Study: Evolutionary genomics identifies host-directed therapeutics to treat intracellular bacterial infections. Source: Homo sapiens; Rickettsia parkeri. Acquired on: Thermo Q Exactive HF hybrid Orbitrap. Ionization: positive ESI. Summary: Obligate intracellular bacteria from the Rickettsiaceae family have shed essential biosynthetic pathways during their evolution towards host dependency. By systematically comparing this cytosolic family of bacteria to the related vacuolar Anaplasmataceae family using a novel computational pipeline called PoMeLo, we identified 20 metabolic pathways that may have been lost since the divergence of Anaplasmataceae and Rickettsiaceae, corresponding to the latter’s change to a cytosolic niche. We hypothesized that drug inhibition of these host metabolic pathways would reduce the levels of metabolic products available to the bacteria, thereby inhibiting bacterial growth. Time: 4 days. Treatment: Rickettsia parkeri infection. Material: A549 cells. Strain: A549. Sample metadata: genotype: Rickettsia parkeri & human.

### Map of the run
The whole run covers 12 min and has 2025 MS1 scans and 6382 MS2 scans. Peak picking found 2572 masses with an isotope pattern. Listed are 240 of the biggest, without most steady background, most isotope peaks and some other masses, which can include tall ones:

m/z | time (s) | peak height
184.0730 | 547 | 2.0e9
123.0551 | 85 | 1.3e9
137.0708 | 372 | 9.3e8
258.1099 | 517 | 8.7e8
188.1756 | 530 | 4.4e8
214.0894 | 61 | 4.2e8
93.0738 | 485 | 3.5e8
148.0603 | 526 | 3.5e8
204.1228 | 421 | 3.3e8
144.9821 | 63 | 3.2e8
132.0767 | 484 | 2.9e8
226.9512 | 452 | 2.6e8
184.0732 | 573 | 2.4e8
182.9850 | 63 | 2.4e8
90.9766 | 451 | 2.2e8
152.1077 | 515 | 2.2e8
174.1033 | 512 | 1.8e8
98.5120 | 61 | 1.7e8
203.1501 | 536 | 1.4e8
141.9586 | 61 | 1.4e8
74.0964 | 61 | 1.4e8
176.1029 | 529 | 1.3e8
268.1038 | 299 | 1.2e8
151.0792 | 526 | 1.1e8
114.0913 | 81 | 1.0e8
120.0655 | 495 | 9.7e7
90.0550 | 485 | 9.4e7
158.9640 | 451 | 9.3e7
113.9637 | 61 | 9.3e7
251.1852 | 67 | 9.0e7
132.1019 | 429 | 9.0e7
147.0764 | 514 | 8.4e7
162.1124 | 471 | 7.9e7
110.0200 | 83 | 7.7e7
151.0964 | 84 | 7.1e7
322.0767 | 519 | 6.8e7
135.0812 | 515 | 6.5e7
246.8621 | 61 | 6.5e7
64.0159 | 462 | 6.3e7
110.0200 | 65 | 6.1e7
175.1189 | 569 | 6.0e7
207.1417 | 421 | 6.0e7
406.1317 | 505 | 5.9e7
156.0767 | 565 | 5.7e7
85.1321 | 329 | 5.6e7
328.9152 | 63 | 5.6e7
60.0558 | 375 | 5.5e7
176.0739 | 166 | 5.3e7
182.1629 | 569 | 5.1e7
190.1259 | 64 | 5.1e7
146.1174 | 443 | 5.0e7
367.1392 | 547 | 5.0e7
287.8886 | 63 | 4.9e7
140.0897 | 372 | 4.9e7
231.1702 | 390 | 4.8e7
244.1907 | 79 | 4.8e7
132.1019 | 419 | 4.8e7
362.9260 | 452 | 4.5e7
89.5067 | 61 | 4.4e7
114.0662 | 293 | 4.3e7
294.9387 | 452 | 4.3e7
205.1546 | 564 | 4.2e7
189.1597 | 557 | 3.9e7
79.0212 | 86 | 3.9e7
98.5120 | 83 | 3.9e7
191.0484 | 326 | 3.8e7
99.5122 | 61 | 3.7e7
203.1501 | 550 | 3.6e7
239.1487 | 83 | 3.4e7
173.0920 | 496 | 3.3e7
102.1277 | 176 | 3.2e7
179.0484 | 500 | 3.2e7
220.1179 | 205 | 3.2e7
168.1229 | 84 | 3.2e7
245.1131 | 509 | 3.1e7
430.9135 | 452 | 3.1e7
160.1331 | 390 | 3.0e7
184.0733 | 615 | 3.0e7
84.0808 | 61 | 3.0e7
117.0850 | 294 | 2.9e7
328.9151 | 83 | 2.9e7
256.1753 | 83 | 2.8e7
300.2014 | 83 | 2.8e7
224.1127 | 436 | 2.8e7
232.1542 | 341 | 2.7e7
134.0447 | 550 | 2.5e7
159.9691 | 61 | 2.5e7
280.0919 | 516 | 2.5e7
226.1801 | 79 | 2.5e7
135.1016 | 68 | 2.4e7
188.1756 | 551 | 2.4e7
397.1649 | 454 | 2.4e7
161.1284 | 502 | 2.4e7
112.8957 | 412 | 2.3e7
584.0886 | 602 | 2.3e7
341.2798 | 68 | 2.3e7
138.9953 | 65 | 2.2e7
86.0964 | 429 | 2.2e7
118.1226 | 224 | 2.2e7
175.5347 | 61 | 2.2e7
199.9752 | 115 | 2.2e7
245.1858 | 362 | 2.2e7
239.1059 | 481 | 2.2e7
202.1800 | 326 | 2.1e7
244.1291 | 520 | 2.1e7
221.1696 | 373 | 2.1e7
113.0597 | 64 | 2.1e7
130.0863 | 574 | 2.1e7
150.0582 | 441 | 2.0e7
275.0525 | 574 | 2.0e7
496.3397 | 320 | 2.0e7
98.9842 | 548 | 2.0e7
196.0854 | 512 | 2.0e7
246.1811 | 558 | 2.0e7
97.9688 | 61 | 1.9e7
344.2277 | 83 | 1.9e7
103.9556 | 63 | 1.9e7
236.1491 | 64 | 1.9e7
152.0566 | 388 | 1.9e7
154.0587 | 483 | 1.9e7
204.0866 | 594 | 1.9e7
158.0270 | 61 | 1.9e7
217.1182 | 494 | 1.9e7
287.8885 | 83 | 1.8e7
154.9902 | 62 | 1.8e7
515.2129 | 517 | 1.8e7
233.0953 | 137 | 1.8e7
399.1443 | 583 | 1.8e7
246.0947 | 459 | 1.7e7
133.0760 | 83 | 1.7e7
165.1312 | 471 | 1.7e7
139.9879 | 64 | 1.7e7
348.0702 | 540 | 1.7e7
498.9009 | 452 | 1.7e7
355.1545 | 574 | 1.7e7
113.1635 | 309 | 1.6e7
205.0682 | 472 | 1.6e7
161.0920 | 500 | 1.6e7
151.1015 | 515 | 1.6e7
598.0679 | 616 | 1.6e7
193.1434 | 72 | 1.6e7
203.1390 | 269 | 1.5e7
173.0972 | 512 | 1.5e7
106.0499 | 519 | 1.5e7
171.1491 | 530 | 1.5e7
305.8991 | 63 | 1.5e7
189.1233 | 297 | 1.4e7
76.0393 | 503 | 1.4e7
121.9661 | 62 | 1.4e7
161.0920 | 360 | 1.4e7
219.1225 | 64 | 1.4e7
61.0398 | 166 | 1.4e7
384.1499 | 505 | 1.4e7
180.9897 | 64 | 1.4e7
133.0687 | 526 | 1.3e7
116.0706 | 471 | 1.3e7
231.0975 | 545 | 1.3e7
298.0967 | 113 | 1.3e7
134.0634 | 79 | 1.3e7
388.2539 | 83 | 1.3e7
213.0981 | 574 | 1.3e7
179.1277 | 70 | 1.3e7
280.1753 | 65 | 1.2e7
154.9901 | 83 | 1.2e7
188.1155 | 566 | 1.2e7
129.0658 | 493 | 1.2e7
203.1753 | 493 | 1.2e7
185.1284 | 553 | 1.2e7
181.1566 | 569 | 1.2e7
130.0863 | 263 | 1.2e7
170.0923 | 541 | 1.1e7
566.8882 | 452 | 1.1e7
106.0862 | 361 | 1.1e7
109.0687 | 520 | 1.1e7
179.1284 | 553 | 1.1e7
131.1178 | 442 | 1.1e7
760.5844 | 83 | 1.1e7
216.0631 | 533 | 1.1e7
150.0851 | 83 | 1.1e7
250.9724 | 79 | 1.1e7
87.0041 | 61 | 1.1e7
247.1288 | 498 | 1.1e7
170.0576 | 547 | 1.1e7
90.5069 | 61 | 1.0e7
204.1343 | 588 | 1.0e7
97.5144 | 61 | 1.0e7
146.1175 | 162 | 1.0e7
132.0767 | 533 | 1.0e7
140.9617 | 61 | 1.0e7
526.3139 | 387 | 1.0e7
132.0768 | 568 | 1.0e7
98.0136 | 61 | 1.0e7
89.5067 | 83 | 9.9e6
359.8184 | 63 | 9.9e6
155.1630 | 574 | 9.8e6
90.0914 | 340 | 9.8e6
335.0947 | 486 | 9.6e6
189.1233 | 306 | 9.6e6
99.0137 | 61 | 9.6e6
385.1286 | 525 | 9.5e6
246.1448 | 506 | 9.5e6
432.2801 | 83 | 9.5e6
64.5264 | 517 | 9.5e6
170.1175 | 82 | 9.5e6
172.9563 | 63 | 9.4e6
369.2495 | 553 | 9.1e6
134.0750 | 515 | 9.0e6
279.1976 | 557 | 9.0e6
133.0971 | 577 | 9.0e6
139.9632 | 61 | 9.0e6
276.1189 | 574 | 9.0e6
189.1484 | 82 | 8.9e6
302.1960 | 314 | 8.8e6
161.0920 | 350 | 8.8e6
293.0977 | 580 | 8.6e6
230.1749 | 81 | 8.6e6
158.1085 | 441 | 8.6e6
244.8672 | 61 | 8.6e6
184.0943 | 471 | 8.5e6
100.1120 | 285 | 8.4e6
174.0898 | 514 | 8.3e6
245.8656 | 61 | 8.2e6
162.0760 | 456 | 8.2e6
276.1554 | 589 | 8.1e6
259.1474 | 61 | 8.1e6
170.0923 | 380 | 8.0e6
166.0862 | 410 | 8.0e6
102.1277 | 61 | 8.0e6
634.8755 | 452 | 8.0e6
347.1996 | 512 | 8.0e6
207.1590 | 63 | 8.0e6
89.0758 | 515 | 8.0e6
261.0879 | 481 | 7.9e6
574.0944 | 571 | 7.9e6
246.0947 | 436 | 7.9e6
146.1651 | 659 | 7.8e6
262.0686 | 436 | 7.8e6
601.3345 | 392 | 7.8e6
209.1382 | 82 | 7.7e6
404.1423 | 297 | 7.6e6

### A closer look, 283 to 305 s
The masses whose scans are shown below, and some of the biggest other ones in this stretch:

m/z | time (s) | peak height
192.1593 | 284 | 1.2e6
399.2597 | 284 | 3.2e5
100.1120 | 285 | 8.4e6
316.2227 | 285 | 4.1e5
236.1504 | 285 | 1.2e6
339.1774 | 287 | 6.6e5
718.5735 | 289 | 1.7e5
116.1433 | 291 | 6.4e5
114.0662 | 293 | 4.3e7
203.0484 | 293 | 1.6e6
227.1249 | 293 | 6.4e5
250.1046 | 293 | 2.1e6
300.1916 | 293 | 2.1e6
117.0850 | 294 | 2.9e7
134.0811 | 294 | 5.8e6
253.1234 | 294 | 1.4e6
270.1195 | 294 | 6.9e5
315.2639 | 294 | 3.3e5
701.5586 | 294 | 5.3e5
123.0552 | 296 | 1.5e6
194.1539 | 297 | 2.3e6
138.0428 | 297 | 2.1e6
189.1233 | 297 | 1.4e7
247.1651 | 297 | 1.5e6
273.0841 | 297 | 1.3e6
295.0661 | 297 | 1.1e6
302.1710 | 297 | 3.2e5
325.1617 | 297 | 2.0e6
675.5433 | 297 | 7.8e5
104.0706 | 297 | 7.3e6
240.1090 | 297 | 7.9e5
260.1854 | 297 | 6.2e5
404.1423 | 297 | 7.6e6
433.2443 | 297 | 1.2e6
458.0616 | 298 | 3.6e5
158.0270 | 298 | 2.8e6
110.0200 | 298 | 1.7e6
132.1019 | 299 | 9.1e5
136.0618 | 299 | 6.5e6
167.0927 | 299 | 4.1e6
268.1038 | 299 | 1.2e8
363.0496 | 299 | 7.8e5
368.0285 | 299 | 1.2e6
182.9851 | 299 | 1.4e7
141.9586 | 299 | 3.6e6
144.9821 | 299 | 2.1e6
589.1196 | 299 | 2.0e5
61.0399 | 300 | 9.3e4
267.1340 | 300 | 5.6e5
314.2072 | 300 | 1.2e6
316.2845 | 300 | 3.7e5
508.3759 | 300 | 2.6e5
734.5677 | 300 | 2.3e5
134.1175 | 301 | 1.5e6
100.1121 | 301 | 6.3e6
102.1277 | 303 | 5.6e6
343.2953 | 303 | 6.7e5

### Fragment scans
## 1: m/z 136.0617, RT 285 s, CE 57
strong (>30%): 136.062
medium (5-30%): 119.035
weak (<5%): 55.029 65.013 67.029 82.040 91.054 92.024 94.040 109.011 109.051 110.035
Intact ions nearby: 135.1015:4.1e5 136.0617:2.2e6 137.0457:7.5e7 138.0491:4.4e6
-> The ion is C5H6N5+. Likely class: Imidazopyrimidines. May be an in-source fragment.

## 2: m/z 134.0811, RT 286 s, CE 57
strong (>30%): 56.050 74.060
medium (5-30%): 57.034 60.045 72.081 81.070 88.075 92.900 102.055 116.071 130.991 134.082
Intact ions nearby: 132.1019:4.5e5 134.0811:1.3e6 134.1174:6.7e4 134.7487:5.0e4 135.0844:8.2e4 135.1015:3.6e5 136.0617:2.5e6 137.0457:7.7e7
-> Ion C5H12NO3+, likely [M+H]+ of C5H11NO3; structure open. Likely class: Carboxylic acids and derivatives.
Possible structures for C5H11NO3 [M+H]+ (probability):
- methyl (2S)-2-amino-4-hydroxybutanoate, COC(=O)C(N)CCO (in silico) (13%)
- methyl (2S,3S)-2-amino-3-hydroxybutanoate, COC(=O)C(N)C(C)O (5%)
- none of these (82%)

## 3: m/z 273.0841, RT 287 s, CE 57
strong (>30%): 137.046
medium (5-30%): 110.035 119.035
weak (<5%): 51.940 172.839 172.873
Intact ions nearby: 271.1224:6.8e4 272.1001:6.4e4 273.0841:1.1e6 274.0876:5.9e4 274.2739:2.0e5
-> Assigned product ions: 137.046 C5H5N4O+, 119.035 C5H3N4+, 110.035 C4H4N3O+. The ion is C10H9N8O2+. Likely class: Imidazopyrimidines.

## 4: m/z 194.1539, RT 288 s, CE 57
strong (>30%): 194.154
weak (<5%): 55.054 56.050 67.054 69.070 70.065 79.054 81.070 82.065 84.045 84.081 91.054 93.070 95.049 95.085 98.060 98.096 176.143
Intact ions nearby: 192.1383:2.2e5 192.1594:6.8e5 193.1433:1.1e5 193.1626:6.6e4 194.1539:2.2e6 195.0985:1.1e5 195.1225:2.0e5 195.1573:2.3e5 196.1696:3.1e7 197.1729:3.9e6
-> Fragments: 81.070 C6H9+, 70.065 C4H8N+, 67.054 C5H7+. Ion C12H20NO+, likely [M+H]+ of C12H19NO; structure open.
Possible structures for C12H19NO [M+H]+ (probability):
- 1-azatricyclo[7.3.1.05,13]tridecan-2-one, O=C1CCC2CCCC3CCCN1C32 (15%)
- 4-methyl-9-azatricyclo[7.3.0.03,5]dodecan-8-one, CC1C2CCC(=O)N3CCCC3CC12 (6%)
- C=CCC1CCCC(=O)N2CCCC12 (5%)
- none of these (74%)

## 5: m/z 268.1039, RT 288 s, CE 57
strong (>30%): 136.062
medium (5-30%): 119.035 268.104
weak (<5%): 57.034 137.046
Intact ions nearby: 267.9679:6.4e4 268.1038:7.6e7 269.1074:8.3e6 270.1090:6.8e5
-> Level 2: Adenosine | C10H13N5O4 | [M+H]+ | c1nc2c(N)ncnc2n1C1OC(CO)C(O)C1O

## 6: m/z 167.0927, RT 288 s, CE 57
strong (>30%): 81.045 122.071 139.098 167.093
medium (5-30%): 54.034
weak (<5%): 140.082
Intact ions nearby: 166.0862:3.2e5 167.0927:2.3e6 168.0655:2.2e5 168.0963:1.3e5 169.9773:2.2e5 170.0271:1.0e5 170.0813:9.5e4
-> The ion is C7H11N4O+.

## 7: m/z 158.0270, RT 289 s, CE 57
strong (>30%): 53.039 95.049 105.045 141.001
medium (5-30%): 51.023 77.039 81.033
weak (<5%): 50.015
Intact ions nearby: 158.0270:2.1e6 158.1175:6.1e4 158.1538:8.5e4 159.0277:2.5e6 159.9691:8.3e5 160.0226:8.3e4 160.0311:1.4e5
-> Assigned ions: 95.049 C6H7O+, 53.039 C4H5+. C6H7NO2S, seen as [M+H]+. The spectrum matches Benzenesulfonamide, N=S(=O)(O)c1ccccc1 (MSI level 2). No standard was run, so an isomer is possible.

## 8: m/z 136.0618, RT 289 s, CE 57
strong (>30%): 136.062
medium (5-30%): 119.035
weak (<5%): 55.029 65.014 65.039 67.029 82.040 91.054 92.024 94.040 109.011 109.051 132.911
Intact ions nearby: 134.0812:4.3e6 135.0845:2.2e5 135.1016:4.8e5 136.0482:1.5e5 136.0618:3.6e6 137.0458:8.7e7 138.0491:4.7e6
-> Comes out with scan 5, whose fragments include this mass, so it may be a piece broken off in the ion source. Going by this scan only: Losses: H3N (ammonia) to 119.035. [M+H]+ of Adenine (C5H5N5); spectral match. Nc1nc[nH]c2ncnc1-2. (Imidazopyrimidines)

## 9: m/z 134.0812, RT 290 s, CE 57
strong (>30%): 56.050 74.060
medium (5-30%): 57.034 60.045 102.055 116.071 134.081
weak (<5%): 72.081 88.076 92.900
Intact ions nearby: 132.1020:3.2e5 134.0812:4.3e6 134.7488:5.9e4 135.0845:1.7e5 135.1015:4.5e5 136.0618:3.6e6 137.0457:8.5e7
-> Ion C5H12NO3+, likely [M+H]+ of C5H11NO3; structure open. Likely class: Carboxylic acids and derivatives.
Possible structures for C5H11NO3 [M+H]+ (probability):
- methyl (2S)-2-amino-4-hydroxybutanoate, COC(=O)C(N)CCO (in silico) (13%)
- methyl (2S,3S)-2-amino-3-hydroxybutanoate, COC(=O)C(N)C(C)O (5%)
- none of these (82%)

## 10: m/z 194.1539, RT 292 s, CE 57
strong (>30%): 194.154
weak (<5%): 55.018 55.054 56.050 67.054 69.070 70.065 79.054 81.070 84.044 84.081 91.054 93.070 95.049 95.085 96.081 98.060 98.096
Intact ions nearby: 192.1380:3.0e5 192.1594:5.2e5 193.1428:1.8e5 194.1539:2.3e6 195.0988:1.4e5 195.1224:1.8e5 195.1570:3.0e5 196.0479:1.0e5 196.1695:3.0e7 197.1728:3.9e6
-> Ion C12H20NO+, likely [M+H]+ of C12H19NO; structure open.
Possible structures for C12H19NO [M+H]+ (probability):
- 1-azatricyclo[7.3.1.05,13]tridecan-2-one, O=C1CCC2CCCC3CCCN1C32 (15%)
- 4-methyl-9-azatricyclo[7.3.0.03,5]dodecan-8-one, CC1C2CCC(=O)N3CCCC3CC12 (6%)
- C=CCC1CCCC(=O)N2CCCC12 (5%)
- none of these (74%)

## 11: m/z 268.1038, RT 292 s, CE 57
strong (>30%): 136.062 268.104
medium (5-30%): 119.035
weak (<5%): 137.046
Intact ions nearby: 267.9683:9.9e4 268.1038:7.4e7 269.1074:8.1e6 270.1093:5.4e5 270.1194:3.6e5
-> Level 2: Adenosine | C10H13N5O4 | [M+H]+ | Nc1ncnc2c1ncn2C1OC(CO)C(O)C1O

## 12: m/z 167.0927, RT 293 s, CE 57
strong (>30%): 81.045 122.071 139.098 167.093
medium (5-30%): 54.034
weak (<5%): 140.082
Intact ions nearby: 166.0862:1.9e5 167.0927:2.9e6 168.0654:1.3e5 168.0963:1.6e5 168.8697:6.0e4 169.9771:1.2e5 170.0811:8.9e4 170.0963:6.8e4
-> The ion is C7H11N4O+.

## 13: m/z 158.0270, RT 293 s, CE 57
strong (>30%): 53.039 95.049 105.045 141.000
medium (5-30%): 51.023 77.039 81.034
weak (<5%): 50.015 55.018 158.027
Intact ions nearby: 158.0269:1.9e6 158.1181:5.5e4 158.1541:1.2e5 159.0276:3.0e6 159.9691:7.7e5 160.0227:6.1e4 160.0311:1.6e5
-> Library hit: Benzenesulfonamide; C6H7NO2S; [M+H]+; N=S(=O)(O)c1ccccc1.

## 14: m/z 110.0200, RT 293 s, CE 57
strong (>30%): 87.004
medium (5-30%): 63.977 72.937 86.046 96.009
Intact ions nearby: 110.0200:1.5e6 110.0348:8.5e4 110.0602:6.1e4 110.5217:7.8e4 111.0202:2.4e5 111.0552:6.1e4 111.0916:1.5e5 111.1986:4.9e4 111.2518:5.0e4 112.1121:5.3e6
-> Reads as inorganic or metal-containing ion. This scan alone may not settle the call.

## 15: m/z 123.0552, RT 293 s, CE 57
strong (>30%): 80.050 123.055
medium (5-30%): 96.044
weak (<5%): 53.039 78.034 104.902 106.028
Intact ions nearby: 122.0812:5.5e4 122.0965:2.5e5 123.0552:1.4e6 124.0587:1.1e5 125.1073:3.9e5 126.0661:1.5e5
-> Fragment formulas: 96.044 C5H6NO+, 80.050 C5H6N+, 78.034 C5H4N+, 53.039 C4H5+. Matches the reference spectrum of Nicotinamide. Formula C6H6N2O, ion [M+H]+, structure c1cncc(C(N)=O)c1. A positional isomer or stereoisomer could give the same spectrum.

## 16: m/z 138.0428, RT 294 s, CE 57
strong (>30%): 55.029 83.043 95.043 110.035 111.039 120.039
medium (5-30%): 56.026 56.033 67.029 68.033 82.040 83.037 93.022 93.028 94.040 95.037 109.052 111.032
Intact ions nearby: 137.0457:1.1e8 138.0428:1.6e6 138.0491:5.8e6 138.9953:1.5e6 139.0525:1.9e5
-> Small ions: 110.035 C4H4N3O+, 94.040 C4H4N3+, 82.040 C3H4N3+, 67.029 C3H3N2+, 55.029 C2H3N2+. The spectrum may be mixed.

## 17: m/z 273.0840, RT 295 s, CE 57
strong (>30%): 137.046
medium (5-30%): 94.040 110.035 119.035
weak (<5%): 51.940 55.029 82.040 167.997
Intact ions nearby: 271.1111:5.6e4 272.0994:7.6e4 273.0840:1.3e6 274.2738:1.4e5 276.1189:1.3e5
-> The ion is C10H9N8O2+. Likely class: Imidazopyrimidines.

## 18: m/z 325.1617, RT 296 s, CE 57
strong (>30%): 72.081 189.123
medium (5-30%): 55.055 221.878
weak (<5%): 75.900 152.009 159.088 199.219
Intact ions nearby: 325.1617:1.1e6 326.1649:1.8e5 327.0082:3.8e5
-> Assigned ions: 189.123 C8H17N2O3+, 72.081 C4H10N+, 55.055 C4H7+. [M+H]+ of C13H20N6O4; best candidate, uncertain: Valacyclovir, CC(C)C(N)C(=O)OCCOCn1cnc2c(O)nc(N)nc21. Likely class: Carboxylic acids and derivatives.
Possible structures for C13H20N6O4 [M+H]+ (probability):
- Valacyclovir, CC(C)C(N)C(=O)OCCOCn1cnc2c(O)nc(N)nc21 (57%)
- CC(C)C(N)C(=O)OCCOCn1c(N)nc2nc[nH]c2c1=O (4%)
- none of these (39%)

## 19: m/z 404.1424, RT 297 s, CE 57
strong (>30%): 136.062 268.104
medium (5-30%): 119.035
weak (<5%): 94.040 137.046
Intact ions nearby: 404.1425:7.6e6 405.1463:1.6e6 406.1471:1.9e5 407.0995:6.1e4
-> Candidate ion formulas, none certain: C15H18N9O5+, score 0.82. Top candidate: [M+H]+ of C15H17N9O5. If C15H18N9O5+: peaks explained: 268.104 C10H14N5O4+, 136.062 C5H6N5+, 119.035 C5H3N4+.

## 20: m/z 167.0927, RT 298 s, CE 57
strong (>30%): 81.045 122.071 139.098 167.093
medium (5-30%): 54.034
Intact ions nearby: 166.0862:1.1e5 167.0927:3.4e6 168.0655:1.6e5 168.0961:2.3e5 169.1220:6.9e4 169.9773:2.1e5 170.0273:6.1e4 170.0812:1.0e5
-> The ion is C7H11N4O+. Likely class: Diazines.

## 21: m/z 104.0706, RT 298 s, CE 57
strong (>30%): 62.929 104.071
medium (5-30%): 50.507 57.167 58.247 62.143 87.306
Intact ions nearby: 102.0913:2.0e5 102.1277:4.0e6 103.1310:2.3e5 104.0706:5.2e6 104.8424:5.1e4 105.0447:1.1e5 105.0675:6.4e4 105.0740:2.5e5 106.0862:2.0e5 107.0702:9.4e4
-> The ion is C4H10NO2+. This scan alone may not settle the call. Some main peaks are unassigned, so the spectrum may be mixed.

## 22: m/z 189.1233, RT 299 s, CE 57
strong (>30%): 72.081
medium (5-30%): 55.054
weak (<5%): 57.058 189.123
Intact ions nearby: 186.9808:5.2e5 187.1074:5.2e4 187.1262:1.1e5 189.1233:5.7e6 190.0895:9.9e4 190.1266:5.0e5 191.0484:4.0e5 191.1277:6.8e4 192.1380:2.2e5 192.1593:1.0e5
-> Fragment formulas: 72.081 C4H10N+, 55.054 C4H7+. Tentatively Val-L-Ala, CC(NC(=O)C(N)C(C)C)C(=O)O or a related isomer (C8H16N2O3, [M+H]+).

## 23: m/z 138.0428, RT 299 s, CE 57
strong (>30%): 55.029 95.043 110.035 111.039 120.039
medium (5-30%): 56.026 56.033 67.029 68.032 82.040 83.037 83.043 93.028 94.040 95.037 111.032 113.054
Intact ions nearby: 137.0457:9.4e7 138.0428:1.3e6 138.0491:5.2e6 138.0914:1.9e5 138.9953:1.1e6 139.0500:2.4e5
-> Small ions: 110.035 C4H4N3O+, 94.040 C4H4N3+, 82.040 C3H4N3+, 67.029 C3H3N2+, 55.029 C2H3N2+. The spectrum may be mixed.

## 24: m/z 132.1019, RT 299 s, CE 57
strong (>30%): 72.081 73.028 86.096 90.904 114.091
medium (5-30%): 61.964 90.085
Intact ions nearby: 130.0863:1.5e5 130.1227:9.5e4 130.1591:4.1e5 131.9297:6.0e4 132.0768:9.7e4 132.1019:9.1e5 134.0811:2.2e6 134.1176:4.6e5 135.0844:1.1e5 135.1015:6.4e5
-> Ion C6H14NO2+, likely [M+H]+ of C6H13NO2; structure open. Likely class: Carboxylic acids and derivatives.
Possible structures for C6H13NO2 [M+H]+ (probability):
- Leucine, CC(C)CC(N)C(=O)O (33%)
- Isoleucine, CCC(C)C(N)C(=O)O (4%)
- N-Methylvaline, CNC(C(=O)O)C(C)C (3%)
- none of these (60%)

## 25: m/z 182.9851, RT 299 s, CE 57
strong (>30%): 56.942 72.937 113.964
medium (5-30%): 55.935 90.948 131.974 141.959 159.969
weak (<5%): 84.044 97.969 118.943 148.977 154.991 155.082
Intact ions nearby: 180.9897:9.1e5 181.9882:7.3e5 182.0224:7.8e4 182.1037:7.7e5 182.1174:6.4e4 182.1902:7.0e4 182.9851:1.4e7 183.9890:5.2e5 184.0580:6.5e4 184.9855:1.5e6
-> Reads as inorganic or metal-containing ion.

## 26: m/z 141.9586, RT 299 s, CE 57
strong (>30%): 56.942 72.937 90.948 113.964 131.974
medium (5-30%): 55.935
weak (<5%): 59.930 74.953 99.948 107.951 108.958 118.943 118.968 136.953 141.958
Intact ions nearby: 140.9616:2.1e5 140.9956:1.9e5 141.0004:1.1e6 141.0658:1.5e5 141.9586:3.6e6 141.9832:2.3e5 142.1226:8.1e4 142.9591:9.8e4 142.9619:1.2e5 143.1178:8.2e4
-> Reads as inorganic or metal-containing ion.

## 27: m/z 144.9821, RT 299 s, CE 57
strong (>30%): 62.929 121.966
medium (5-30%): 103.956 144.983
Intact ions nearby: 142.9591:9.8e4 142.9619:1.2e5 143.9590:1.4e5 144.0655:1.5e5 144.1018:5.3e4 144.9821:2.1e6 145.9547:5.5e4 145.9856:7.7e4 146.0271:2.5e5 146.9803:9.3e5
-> Reads as inorganic or metal-containing ion.

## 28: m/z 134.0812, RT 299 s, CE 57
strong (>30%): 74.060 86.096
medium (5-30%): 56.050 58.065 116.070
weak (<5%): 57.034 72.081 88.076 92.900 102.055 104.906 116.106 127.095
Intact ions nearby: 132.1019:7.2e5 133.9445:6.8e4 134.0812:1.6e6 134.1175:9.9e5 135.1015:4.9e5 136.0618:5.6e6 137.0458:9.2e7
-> Ion C5H12NO3+, likely [M+H]+ of C5H11NO3; structure open.

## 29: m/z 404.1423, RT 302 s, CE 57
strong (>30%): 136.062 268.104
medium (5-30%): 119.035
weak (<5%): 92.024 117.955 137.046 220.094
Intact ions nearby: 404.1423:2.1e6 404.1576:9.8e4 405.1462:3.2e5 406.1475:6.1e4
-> Candidate ion formulas, none certain: C15H18N9O5+, score 0.80. Top candidate: [M+H]+ of C15H17N9O5. Small ions: 136.062 C5H6N5+, 119.035 C5H3N4+.

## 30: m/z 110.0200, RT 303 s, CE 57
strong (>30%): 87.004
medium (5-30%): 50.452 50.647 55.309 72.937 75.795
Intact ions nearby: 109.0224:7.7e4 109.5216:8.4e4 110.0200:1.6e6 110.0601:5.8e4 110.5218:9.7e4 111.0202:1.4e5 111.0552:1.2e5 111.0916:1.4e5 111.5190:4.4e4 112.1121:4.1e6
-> Reads as inorganic or metal-containing ion. This scan alone may not settle the call.

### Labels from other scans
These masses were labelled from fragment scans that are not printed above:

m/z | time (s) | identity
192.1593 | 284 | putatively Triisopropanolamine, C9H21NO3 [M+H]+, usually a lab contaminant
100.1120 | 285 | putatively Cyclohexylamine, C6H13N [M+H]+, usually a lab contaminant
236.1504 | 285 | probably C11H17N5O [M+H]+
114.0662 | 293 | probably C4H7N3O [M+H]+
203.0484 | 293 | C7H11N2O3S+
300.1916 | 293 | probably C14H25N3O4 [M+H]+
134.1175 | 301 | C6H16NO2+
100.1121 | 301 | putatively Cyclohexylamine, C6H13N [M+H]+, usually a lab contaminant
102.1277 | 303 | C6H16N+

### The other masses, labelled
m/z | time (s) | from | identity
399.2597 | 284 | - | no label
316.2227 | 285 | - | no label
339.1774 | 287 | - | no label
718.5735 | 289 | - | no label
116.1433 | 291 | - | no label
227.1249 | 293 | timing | probably [2M+H]+ of the molecule that gives 114.0662 (C4H7N3O)
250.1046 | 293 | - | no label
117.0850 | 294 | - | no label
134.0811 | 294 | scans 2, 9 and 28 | probably C5H11NO3 [M+H]+
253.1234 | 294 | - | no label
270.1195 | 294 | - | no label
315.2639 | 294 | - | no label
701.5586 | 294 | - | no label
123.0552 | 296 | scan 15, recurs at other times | putatively Nicotinamide, C6H6N2O [M+H]+ (perhaps background, or a peak's tail)
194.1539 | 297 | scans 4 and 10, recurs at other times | probably C12H19NO [M+H]+ (perhaps background, or a peak's tail)
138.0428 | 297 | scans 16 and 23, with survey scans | probably an isotope peak of 137.0457
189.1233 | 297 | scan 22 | tentatively Val-L-Ala or an isomer, C8H16N2O3 [M+H]+
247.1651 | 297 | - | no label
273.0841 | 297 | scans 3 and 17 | C10H9N8O2+
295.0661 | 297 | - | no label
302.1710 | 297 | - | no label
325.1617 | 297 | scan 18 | tentatively Valacyclovir, C13H20N6O4 [M+H]+
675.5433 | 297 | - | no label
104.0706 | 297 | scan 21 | probably C4H10NO2+ (the spectrum may be mixed)
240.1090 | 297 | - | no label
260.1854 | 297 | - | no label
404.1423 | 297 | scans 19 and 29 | no label
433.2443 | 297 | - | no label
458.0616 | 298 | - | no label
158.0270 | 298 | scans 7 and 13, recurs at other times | putatively Benzenesulfonamide, C6H7NO2S [M+H]+ (perhaps background, or a peak's tail)
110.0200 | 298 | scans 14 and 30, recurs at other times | probably an inorganic or metal-containing ion (perhaps background, or a peak's tail)
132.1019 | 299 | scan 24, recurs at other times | probably C6H13NO2 [M+H]+ (perhaps background, or a peak's tail)
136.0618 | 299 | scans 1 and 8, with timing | putatively Adenine, C5H5N5 [M+H]+, though it may just be an in-source fragment of the molecule that gives 268.1038 (putatively Adenosine)
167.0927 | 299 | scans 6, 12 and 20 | C7H11N4O+
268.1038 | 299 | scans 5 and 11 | putatively Adenosine, C10H13N5O4 [M+H]+
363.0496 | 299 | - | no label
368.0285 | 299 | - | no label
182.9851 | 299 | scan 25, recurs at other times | probably an inorganic or metal-containing ion (perhaps background, or a peak's tail)
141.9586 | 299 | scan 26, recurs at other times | probably an inorganic or metal-containing ion (perhaps background, or a peak's tail)
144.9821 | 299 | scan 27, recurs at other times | probably an inorganic or metal-containing ion (perhaps background, or a peak's tail)
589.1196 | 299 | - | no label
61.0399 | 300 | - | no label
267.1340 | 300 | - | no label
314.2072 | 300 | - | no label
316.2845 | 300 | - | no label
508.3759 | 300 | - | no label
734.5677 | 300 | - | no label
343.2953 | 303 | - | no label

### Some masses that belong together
- At 293 s, 2 masses probably come from one molecule, C4H7N3O: 114.0662 [M+H]+ and 227.1249 [2M+H]+.